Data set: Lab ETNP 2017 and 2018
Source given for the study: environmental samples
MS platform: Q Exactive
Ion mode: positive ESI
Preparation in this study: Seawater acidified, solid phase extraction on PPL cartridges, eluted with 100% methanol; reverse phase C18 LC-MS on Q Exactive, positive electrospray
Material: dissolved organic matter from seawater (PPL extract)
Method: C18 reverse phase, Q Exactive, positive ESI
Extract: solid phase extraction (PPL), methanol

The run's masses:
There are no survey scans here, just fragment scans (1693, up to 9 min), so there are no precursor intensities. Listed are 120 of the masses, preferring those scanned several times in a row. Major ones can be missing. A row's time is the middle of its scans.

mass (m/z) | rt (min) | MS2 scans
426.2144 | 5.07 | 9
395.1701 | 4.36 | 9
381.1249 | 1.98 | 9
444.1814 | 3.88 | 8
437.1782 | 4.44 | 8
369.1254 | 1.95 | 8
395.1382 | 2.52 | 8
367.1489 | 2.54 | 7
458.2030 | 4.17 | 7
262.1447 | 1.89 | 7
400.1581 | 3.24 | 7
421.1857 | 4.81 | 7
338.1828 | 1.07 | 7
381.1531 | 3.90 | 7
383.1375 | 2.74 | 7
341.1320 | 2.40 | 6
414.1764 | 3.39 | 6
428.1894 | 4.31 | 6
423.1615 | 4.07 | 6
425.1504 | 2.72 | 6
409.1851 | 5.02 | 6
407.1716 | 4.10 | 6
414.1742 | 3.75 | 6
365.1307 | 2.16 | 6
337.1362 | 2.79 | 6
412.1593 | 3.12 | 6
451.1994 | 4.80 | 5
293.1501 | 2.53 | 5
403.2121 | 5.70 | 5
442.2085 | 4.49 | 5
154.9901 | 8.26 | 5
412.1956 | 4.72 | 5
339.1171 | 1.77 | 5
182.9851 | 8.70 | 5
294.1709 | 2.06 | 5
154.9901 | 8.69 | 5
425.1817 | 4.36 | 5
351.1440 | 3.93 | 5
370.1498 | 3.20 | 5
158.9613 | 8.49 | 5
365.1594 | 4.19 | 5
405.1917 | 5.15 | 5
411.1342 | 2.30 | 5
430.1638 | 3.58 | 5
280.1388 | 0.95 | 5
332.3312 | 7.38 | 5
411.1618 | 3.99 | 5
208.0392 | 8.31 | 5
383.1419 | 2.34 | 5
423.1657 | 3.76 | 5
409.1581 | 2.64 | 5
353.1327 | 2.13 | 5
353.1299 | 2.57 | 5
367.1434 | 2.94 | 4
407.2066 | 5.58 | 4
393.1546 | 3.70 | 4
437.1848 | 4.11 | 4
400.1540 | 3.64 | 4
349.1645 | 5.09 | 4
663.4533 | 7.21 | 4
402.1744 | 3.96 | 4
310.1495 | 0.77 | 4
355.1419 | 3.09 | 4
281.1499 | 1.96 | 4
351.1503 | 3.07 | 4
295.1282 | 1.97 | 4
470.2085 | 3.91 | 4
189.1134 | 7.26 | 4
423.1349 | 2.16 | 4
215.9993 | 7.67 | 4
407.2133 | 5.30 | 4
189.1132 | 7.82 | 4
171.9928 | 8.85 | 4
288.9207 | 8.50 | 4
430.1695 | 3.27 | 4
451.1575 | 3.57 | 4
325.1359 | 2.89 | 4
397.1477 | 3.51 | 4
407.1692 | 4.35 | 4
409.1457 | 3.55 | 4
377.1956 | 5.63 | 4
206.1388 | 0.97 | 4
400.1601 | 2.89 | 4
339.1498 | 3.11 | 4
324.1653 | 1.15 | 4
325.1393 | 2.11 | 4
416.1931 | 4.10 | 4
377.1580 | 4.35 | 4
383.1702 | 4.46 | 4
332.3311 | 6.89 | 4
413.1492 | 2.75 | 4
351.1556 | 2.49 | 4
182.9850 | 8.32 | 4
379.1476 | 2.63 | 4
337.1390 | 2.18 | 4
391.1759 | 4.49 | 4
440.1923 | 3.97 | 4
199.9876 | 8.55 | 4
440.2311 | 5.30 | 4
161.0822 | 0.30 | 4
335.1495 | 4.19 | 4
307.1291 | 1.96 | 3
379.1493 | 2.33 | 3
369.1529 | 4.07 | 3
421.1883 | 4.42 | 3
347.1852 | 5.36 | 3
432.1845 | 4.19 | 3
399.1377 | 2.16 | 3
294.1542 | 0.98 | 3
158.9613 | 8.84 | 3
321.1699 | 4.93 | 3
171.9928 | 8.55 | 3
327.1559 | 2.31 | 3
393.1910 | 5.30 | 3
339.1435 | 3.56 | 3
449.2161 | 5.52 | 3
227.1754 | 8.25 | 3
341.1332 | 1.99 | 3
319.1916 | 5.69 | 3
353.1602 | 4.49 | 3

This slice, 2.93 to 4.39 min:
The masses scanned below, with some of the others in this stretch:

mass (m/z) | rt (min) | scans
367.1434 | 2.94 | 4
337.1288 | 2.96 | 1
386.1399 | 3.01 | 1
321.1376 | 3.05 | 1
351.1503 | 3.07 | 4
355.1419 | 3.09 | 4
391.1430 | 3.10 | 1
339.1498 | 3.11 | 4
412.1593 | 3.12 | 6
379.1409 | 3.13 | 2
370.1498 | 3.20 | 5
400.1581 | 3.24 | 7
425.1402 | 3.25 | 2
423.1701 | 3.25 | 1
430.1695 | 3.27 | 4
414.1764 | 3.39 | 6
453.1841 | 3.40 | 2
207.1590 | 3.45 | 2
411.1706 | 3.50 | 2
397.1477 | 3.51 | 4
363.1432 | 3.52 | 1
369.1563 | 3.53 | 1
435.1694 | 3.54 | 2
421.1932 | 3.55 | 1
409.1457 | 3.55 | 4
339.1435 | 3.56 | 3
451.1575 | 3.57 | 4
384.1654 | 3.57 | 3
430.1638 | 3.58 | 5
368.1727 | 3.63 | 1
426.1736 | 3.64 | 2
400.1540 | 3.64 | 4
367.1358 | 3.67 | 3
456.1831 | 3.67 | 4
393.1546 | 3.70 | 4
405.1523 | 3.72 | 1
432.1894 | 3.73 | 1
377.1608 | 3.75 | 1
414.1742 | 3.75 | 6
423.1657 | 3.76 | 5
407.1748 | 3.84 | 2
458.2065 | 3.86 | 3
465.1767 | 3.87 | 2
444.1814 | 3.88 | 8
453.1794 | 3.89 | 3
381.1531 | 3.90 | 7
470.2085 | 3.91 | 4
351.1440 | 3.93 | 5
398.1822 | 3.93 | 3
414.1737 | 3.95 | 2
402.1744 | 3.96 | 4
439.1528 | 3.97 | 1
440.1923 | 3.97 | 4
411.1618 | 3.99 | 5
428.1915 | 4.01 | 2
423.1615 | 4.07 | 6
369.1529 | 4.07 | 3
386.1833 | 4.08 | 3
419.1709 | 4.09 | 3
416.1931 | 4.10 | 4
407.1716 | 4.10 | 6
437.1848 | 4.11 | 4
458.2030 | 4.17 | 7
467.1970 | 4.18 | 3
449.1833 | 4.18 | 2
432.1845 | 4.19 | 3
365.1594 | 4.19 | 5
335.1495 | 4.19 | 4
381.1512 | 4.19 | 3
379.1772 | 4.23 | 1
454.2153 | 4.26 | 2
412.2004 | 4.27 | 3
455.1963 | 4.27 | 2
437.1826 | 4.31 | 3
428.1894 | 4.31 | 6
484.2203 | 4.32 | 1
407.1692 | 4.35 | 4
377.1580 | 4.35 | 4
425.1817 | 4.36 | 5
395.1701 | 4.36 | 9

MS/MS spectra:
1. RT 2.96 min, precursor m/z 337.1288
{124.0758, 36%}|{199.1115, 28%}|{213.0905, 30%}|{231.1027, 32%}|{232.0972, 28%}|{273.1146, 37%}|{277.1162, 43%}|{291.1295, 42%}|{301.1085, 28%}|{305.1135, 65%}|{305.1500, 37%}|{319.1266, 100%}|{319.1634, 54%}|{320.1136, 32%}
Losses from the precursor: 2 H2O to 301.1085. By mass alone: 124.0758 C7H10NO+. No confident formula. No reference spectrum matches.

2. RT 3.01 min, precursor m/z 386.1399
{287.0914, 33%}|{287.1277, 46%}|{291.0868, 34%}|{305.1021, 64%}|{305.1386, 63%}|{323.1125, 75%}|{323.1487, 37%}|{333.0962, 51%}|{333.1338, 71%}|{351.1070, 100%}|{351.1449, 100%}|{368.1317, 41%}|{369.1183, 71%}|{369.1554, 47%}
Reads as metal adduct ion. This scan alone may not settle the call.

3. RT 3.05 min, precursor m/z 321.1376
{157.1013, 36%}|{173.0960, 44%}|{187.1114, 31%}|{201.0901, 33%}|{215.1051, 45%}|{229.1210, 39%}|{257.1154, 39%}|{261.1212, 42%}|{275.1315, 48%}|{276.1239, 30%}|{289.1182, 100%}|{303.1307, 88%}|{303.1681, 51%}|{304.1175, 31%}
Reads as metal adduct ion.

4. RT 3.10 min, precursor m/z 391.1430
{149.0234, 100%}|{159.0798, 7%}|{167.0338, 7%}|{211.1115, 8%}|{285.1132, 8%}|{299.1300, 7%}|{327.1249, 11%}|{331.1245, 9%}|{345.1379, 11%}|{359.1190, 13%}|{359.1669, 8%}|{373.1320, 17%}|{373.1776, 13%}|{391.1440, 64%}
Losses from the precursor: H2O to 373.1320, CH2O2 to 345.1379. Formula candidates: C18H23N4O4S+ 0.56. If right, neutral C18H22N4O4S, [M+H]+. Under C18H23N4O4S+: peaks explained: 373.1320 C18H21N4O3S+, 359.1190 C17H19N4O3S+, 345.1379 C17H21N4O2S+, 167.0338 C8H7O4+, 159.0798 C11H11O+, 149.0234 C8H5O3+. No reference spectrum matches.

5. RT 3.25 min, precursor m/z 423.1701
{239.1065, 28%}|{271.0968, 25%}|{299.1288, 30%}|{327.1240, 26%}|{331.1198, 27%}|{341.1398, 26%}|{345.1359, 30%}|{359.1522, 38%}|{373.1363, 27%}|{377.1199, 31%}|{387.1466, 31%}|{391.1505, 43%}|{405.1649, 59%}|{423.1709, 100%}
Likely calcium adduct ion: CaC17H34NO6Cl+.

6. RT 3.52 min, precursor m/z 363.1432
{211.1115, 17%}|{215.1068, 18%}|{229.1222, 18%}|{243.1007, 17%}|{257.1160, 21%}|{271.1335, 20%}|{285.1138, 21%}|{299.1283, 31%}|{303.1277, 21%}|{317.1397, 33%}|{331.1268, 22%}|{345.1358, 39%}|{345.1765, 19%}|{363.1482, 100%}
Losses from the precursor: CH2O2 + H2O to 299.1283. No confident formula. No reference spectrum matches.

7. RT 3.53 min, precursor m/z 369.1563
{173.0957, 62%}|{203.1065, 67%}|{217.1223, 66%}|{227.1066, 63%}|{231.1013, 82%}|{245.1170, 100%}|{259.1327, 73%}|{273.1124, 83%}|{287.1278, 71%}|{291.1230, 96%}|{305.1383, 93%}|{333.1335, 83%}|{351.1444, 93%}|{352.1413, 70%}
Ion C18H25O8+, likely [M+H]+ of C18H24O8; structure open.
Annotated peaks: 173.0957 C12H13O+ | 203.1065 C13H15O2+ | 217.1223 C14H17O2+ | 227.1066 C15H15O2+ | 231.1013 C14H15O3+ | 245.1170 C15H17O3+ | 259.1327 C16H19O3+ | 273.1124 C16H17O4+ | 287.1278 C17H19O4+ | 291.1230 C16H19O5+ (loss of C2H6O3) | 305.1383 C17H21O5+ (loss of CH2O2 + H2O) | 333.1335 C18H21O6+ (loss of 2 H2O) | 351.1444 C18H23O7+ (loss of H2O)

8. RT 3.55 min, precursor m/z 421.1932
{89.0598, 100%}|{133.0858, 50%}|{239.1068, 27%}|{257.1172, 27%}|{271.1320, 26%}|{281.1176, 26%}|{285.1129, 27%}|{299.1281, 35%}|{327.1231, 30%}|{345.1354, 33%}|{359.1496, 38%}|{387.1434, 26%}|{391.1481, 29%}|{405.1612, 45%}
By mass alone: 89.0598 C4H9O2+. Often a marker: 89.0598 (polyethylene glycol unit); isomers are possible. No confident formula. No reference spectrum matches.

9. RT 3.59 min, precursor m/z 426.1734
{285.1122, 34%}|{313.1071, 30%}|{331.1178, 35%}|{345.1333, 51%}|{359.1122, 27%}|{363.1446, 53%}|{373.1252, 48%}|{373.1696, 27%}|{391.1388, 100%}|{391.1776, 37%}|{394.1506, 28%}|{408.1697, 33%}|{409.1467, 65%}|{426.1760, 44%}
Losses from the precursor: NH3 to 409.1467. No confident formula. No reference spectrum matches.

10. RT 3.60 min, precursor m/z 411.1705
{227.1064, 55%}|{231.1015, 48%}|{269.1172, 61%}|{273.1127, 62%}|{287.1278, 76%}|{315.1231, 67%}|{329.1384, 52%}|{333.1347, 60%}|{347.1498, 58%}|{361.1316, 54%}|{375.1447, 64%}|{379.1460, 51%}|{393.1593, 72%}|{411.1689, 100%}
Likely calcium adduct ion: CaC16H34NO6Cl+. This scan alone may not settle the call.

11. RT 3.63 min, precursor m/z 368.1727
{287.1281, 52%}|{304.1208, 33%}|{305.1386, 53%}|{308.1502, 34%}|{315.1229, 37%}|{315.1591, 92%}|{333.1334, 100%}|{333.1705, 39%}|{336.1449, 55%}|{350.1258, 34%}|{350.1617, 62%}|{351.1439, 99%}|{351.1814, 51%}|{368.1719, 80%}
Losses from the precursor: H2O to 350.1617. No confident formula. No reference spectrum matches.

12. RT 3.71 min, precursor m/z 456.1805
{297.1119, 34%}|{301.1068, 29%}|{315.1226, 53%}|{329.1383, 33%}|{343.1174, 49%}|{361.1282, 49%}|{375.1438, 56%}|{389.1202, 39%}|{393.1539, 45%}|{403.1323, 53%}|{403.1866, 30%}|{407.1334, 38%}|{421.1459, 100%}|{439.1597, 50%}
Reads as metal adduct ion.

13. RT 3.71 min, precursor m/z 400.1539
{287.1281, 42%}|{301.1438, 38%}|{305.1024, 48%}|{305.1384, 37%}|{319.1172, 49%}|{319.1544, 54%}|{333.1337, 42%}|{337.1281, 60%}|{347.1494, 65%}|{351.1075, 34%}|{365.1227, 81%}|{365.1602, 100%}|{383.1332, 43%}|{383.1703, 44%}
Reads as metal adduct ion.

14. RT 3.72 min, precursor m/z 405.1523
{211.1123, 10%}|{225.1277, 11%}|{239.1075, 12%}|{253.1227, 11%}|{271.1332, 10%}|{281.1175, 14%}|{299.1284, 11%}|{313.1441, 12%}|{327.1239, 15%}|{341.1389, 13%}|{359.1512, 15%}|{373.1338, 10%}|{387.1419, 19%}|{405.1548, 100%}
Tentative composition C21H25O8+. This ion alone may not settle the call.
Annotated peaks: 211.1123 C15H15O+ | 225.1277 C16H17O+ | 239.1075 C16H15O2+ | 253.1227 C17H17O2+ | 271.1332 C17H19O3+ | 281.1175 C18H17O3+ | 299.1284 C18H19O4+ | 313.1441 C19H21O4+ (loss of C2H4O4) | 327.1239 C19H19O5+ (loss of C2H6O3) | 341.1389 C20H21O5+ (loss of CH2O2 + H2O) | 387.1419 C21H23O7+ (loss of H2O) | 405.1548 C21H25O8+ precursor

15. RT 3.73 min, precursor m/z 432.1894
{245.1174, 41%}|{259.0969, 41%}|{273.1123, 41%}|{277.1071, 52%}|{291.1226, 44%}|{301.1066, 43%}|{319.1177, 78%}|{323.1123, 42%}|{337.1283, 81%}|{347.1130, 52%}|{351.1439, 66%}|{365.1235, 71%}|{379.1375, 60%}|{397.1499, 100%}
Ion C19H30NO10+, likely [M+NH4]+ of C19H26O10; structure open.
Annotated peaks: 273.1123 C16H17O4+ | 291.1226 C16H19O5+ | 301.1066 C17H17O5+ | 319.1177 C17H19O6+ | 323.1123 C16H19O7+ | 337.1283 C17H21O7+ | 347.1130 C18H19O7+ | 351.1439 C18H23O7+ | 365.1235 C18H21O8+ | 379.1375 C19H23O8+ (loss of 2 H2O + NH3) | 397.1499 C19H25O9+ (loss of H2O + NH3)

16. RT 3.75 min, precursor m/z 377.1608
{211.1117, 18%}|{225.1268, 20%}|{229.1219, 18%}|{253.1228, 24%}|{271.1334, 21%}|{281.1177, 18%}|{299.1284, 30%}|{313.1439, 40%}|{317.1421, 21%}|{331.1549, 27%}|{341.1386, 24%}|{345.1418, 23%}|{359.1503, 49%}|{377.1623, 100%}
Losses from the precursor: H2O to 359.1503, 2 H2O to 341.1386, CH2O2 to 331.1549, CH2O2 + H2O to 313.1439. Formula candidates: C20H25O7+ 0.51; C21H21N4O3+ 0.49. If right, neutral C20H24O7, [M+H]+. Under C20H25O7+: fragments: 359.1503 C20H23O6+, 341.1386 C20H21O5+, 331.1549 C19H23O5+, 313.1439 C19H21O4+, 299.1284 C18H19O4+, 281.1177 C18H17O3+, 271.1334 C17H19O3+, 253.1228 C17H17O2+, 229.1219 C15H17O2+, 225.1268 C16H17O+, 211.1117 C15H15O+. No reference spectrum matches.

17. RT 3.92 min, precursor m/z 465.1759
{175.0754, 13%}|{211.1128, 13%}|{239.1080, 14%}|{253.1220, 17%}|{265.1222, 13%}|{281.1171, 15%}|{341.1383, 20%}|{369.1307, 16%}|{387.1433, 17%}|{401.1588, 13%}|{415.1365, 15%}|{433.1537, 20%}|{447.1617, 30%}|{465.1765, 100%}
Tentative composition C23H29O10+.
Annotated peaks: 175.0754 C11H11O2+ | 211.1128 C15H15O+ | 239.1080 C16H15O2+ | 253.1220 C17H17O2+ | 265.1222 C18H17O2+ | 281.1171 C18H17O3+ | 341.1383 C20H21O5+ | 387.1433 C21H23O7+ (loss of C2H6O3) | 401.1588 C22H25O7+ (loss of CH2O2 + H2O) | 465.1765 C23H29O10+ precursor

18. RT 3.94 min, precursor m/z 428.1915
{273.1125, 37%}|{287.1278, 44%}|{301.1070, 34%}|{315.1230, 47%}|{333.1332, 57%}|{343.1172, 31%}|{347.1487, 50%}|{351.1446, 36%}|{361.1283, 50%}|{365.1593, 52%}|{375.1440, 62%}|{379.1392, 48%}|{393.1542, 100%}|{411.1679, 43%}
Ion C20H30NO9+, likely [M+NH4]+ of C20H26O9; structure open.
Annotated peaks: 287.1278 C17H19O4+ | 301.1070 C17H17O5+ | 315.1230 C18H19O5+ | 333.1332 C18H21O6+ | 343.1172 C19H19O6+ | 347.1487 C19H23O6+ | 351.1446 C18H23O7+ (loss of C2H7NO2) | 361.1283 C19H21O7+ | 365.1593 C19H25O7+ (loss of CH5NO2) | 375.1440 C20H23O7+ (loss of 2 H2O + NH3) | 379.1392 C19H23O8+ | 393.1542 C20H25O8+ (loss of H2O + NH3)

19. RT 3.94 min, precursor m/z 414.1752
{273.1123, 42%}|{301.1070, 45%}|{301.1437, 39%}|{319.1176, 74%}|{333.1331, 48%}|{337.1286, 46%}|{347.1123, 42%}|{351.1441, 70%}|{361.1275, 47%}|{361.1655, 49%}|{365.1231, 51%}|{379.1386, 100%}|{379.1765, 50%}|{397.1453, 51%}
Ion C19H28NO9+, likely [M+NH4]+ of C19H24O9; structure open.
Annotated peaks: 273.1123 C16H17O4+ | 301.1070 C17H17O5+ | 301.1437 C18H21O4+ | 319.1176 C17H19O6+ | 333.1331 C18H21O6+ | 337.1286 C17H21O7+ (loss of C2H7NO2) | 347.1123 C18H19O7+ | 351.1441 C18H23O7+ (loss of CH5NO2) | 361.1275 C19H21O7+ (loss of 2 H2O + NH3) | 365.1231 C18H21O8+ | 379.1386 C19H23O8+ (loss of H2O + NH3)

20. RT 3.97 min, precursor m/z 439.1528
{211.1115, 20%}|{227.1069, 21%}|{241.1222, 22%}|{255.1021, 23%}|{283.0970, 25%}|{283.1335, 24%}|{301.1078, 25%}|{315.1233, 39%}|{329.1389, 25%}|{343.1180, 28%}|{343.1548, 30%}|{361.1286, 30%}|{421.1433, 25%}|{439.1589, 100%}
Reads as metal adduct ion.

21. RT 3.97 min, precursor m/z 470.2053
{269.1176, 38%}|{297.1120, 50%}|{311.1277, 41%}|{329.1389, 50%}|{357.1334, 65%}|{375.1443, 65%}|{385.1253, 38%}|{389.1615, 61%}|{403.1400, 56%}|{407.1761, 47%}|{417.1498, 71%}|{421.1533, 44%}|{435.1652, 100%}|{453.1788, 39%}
Ion C22H32NO10+, likely [M+NH4]+ of C22H28O10; structure open.
Annotated peaks: 311.1277 C19H19O4+ | 329.1389 C19H21O5+ | 357.1334 C20H21O6+ | 375.1443 C20H23O7+ | 389.1615 C21H25O7+ | 403.1400 C21H23O8+ | 435.1652 C22H27O9+ (loss of H2O + NH3)

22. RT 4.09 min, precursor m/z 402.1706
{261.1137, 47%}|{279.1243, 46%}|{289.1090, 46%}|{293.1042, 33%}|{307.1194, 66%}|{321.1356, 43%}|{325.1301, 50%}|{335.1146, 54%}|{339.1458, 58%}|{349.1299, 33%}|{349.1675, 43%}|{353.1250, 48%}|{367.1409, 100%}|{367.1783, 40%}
Reads as metal adduct ion.

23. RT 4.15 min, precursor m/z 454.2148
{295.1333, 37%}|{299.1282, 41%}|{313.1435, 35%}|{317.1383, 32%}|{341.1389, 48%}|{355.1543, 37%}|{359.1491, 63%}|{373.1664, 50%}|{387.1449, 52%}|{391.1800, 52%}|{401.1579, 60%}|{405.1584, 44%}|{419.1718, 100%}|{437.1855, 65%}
No confident formula. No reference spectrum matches.

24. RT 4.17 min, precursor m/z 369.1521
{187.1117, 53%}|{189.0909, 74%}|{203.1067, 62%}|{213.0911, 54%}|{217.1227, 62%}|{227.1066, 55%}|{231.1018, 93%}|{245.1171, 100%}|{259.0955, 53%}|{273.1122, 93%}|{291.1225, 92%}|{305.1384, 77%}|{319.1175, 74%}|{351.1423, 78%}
Ion formula C18H25O8+; adduct and structure open. This ion alone may not settle the call.
Annotated peaks: 187.1117 C13H15O+ | 189.0909 C12H13O2+ | 203.1067 C13H15O2+ | 217.1227 C14H17O2+ | 227.1066 C15H15O2+ | 231.1018 C14H15O3+ | 245.1171 C15H17O3+ | 259.0955 C15H15O4+ | 273.1122 C16H17O4+ | 291.1225 C16H19O5+ (loss of C2H6O3) | 305.1384 C17H21O5+ (loss of CH2O2 + H2O) | 319.1175 C17H19O6+ | 351.1423 C18H23O7+ (loss of H2O)

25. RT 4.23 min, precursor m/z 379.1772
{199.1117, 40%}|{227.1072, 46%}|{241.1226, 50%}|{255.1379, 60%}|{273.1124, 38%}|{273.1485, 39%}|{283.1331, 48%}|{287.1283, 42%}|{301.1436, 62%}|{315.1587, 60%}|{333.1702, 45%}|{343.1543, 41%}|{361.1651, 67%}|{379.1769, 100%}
Likely calcium adduct ion: CaC16H34NO4Cl+.

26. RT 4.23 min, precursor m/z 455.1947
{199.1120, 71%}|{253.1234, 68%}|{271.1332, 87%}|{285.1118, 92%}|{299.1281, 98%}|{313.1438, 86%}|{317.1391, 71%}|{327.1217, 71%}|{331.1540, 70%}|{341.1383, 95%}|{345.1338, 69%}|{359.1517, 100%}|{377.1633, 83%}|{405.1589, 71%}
Likely calcium adduct ion: CaC16H37N3O7S+.

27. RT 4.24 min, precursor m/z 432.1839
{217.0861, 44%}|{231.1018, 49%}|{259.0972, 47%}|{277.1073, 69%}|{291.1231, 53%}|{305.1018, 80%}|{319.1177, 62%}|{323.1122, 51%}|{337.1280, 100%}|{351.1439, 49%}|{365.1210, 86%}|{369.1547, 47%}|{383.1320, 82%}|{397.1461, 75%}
Ion C19H30NO10+, likely [M+NH4]+ of C19H26O10; structure open.
Annotated peaks: 217.0861 C13H13O3+ | 231.1018 C14H15O3+ | 291.1231 C16H19O5+ | 305.1018 C16H17O6+ | 319.1177 C17H19O6+ | 323.1122 C16H19O7+ | 337.1280 C17H21O7+ | 351.1439 C18H23O7+ | 369.1547 C18H25O8+ (loss of CH5NO2) | 383.1320 C18H23O9+

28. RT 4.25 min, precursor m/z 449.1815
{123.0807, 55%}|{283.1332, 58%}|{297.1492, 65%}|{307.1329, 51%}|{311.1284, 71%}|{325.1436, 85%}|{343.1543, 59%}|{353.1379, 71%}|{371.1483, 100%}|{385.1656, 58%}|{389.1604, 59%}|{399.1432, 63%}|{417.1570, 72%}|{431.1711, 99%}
Reads as metal adduct ion.

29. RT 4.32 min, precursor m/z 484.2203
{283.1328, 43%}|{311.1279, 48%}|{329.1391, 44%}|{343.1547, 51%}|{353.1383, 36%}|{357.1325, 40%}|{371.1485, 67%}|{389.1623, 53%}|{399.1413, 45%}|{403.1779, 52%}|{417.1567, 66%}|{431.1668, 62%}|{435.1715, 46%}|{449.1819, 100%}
Ion formula C23H34NO10+; adduct and structure open.
Annotated peaks: 343.1547 C20H23O5+ | 353.1383 C21H21O5+ | 357.1325 C20H21O6+ | 371.1485 C21H23O6+ | 417.1567 C22H25O8+ | 449.1819 C23H29O9+ (loss of H2O + NH3)

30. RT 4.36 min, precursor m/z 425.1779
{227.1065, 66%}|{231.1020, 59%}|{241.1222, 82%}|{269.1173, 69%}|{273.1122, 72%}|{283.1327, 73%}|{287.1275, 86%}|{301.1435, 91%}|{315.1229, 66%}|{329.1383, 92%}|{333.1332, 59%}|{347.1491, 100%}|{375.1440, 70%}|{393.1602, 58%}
Ion C21H29O9+, likely [M+H]+ of C21H28O9; structure open.
Annotated peaks: 227.1065 C15H15O2+ | 231.1020 C14H15O3+ | 241.1222 C16H17O2+ | 273.1122 C16H17O4+ | 283.1327 C18H19O3+ | 287.1275 C17H19O4+ | 301.1435 C18H21O4+ | 315.1229 C18H19O5+ | 329.1383 C19H21O5+ | 333.1332 C18H21O6+ (loss of C3H8O3) | 347.1491 C19H23O6+ (loss of C2H6O3) | 375.1440 C20H23O7+

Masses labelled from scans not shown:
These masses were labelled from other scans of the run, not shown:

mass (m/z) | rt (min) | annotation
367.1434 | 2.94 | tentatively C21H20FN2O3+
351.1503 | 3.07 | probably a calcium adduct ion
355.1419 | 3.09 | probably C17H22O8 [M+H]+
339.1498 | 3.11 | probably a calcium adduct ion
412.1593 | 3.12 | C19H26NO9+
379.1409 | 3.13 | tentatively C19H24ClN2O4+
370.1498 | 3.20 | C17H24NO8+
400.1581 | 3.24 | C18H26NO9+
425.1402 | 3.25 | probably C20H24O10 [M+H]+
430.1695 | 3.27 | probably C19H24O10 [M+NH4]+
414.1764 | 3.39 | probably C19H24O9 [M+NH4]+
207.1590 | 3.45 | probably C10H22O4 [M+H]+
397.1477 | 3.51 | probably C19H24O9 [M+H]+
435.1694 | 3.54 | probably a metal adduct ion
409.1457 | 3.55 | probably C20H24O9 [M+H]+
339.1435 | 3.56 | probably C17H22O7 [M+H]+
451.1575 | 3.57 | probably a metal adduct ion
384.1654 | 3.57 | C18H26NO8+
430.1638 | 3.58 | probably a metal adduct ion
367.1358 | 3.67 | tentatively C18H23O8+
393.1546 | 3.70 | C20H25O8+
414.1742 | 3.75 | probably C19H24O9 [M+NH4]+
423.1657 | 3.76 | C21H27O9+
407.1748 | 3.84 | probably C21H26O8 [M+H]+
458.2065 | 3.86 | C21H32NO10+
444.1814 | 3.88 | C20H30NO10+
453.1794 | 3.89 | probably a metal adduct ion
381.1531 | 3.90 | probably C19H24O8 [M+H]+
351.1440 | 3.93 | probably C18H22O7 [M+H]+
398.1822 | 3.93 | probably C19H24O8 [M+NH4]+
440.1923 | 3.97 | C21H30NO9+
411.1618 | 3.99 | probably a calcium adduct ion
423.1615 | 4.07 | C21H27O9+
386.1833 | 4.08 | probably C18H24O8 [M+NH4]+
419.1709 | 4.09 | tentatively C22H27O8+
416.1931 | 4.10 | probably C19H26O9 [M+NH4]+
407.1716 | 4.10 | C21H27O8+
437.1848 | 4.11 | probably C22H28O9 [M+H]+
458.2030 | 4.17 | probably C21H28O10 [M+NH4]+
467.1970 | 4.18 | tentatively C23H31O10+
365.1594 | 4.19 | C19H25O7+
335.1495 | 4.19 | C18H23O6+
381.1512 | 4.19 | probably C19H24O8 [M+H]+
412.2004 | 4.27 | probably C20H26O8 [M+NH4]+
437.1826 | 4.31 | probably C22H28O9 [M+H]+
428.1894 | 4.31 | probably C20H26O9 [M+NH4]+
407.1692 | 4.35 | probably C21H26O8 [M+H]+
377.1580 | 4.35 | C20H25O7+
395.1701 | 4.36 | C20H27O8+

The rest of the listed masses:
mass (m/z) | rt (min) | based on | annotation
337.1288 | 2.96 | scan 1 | unknown
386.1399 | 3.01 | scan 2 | probably a metal adduct ion
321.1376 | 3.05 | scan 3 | probably a metal adduct ion
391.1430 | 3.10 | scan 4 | unknown
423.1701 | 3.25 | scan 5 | probably a calcium adduct ion
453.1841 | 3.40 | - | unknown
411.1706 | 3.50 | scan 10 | probably a calcium adduct ion
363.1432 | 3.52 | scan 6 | unknown
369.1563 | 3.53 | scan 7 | probably C18H24O8 [M+H]+
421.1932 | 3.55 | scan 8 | unknown
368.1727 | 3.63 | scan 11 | unknown
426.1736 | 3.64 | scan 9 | unknown
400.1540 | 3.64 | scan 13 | probably a metal adduct ion
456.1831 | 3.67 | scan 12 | probably a metal adduct ion
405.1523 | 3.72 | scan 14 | tentatively C21H25O8+
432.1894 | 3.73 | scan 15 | probably C19H26O10 [M+NH4]+
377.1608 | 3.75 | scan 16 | unknown
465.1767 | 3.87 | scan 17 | tentatively C23H29O10+
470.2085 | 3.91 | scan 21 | probably C22H28O10 [M+NH4]+
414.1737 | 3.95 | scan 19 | probably C19H24O9 [M+NH4]+
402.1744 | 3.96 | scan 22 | probably a metal adduct ion
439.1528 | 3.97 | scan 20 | probably a metal adduct ion
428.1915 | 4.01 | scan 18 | probably C20H26O9 [M+NH4]+
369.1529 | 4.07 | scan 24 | probably C18H25O8+
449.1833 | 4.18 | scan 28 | probably a metal adduct ion
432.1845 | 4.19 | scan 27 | probably C19H26O10 [M+NH4]+
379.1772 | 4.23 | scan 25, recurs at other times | probably a calcium adduct ion (perhaps background, or a peak's tail)
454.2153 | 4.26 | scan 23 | unknown
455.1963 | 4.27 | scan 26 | probably a calcium adduct ion
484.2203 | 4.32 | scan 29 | C23H34NO10+
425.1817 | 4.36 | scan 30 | probably C21H28O9 [M+H]+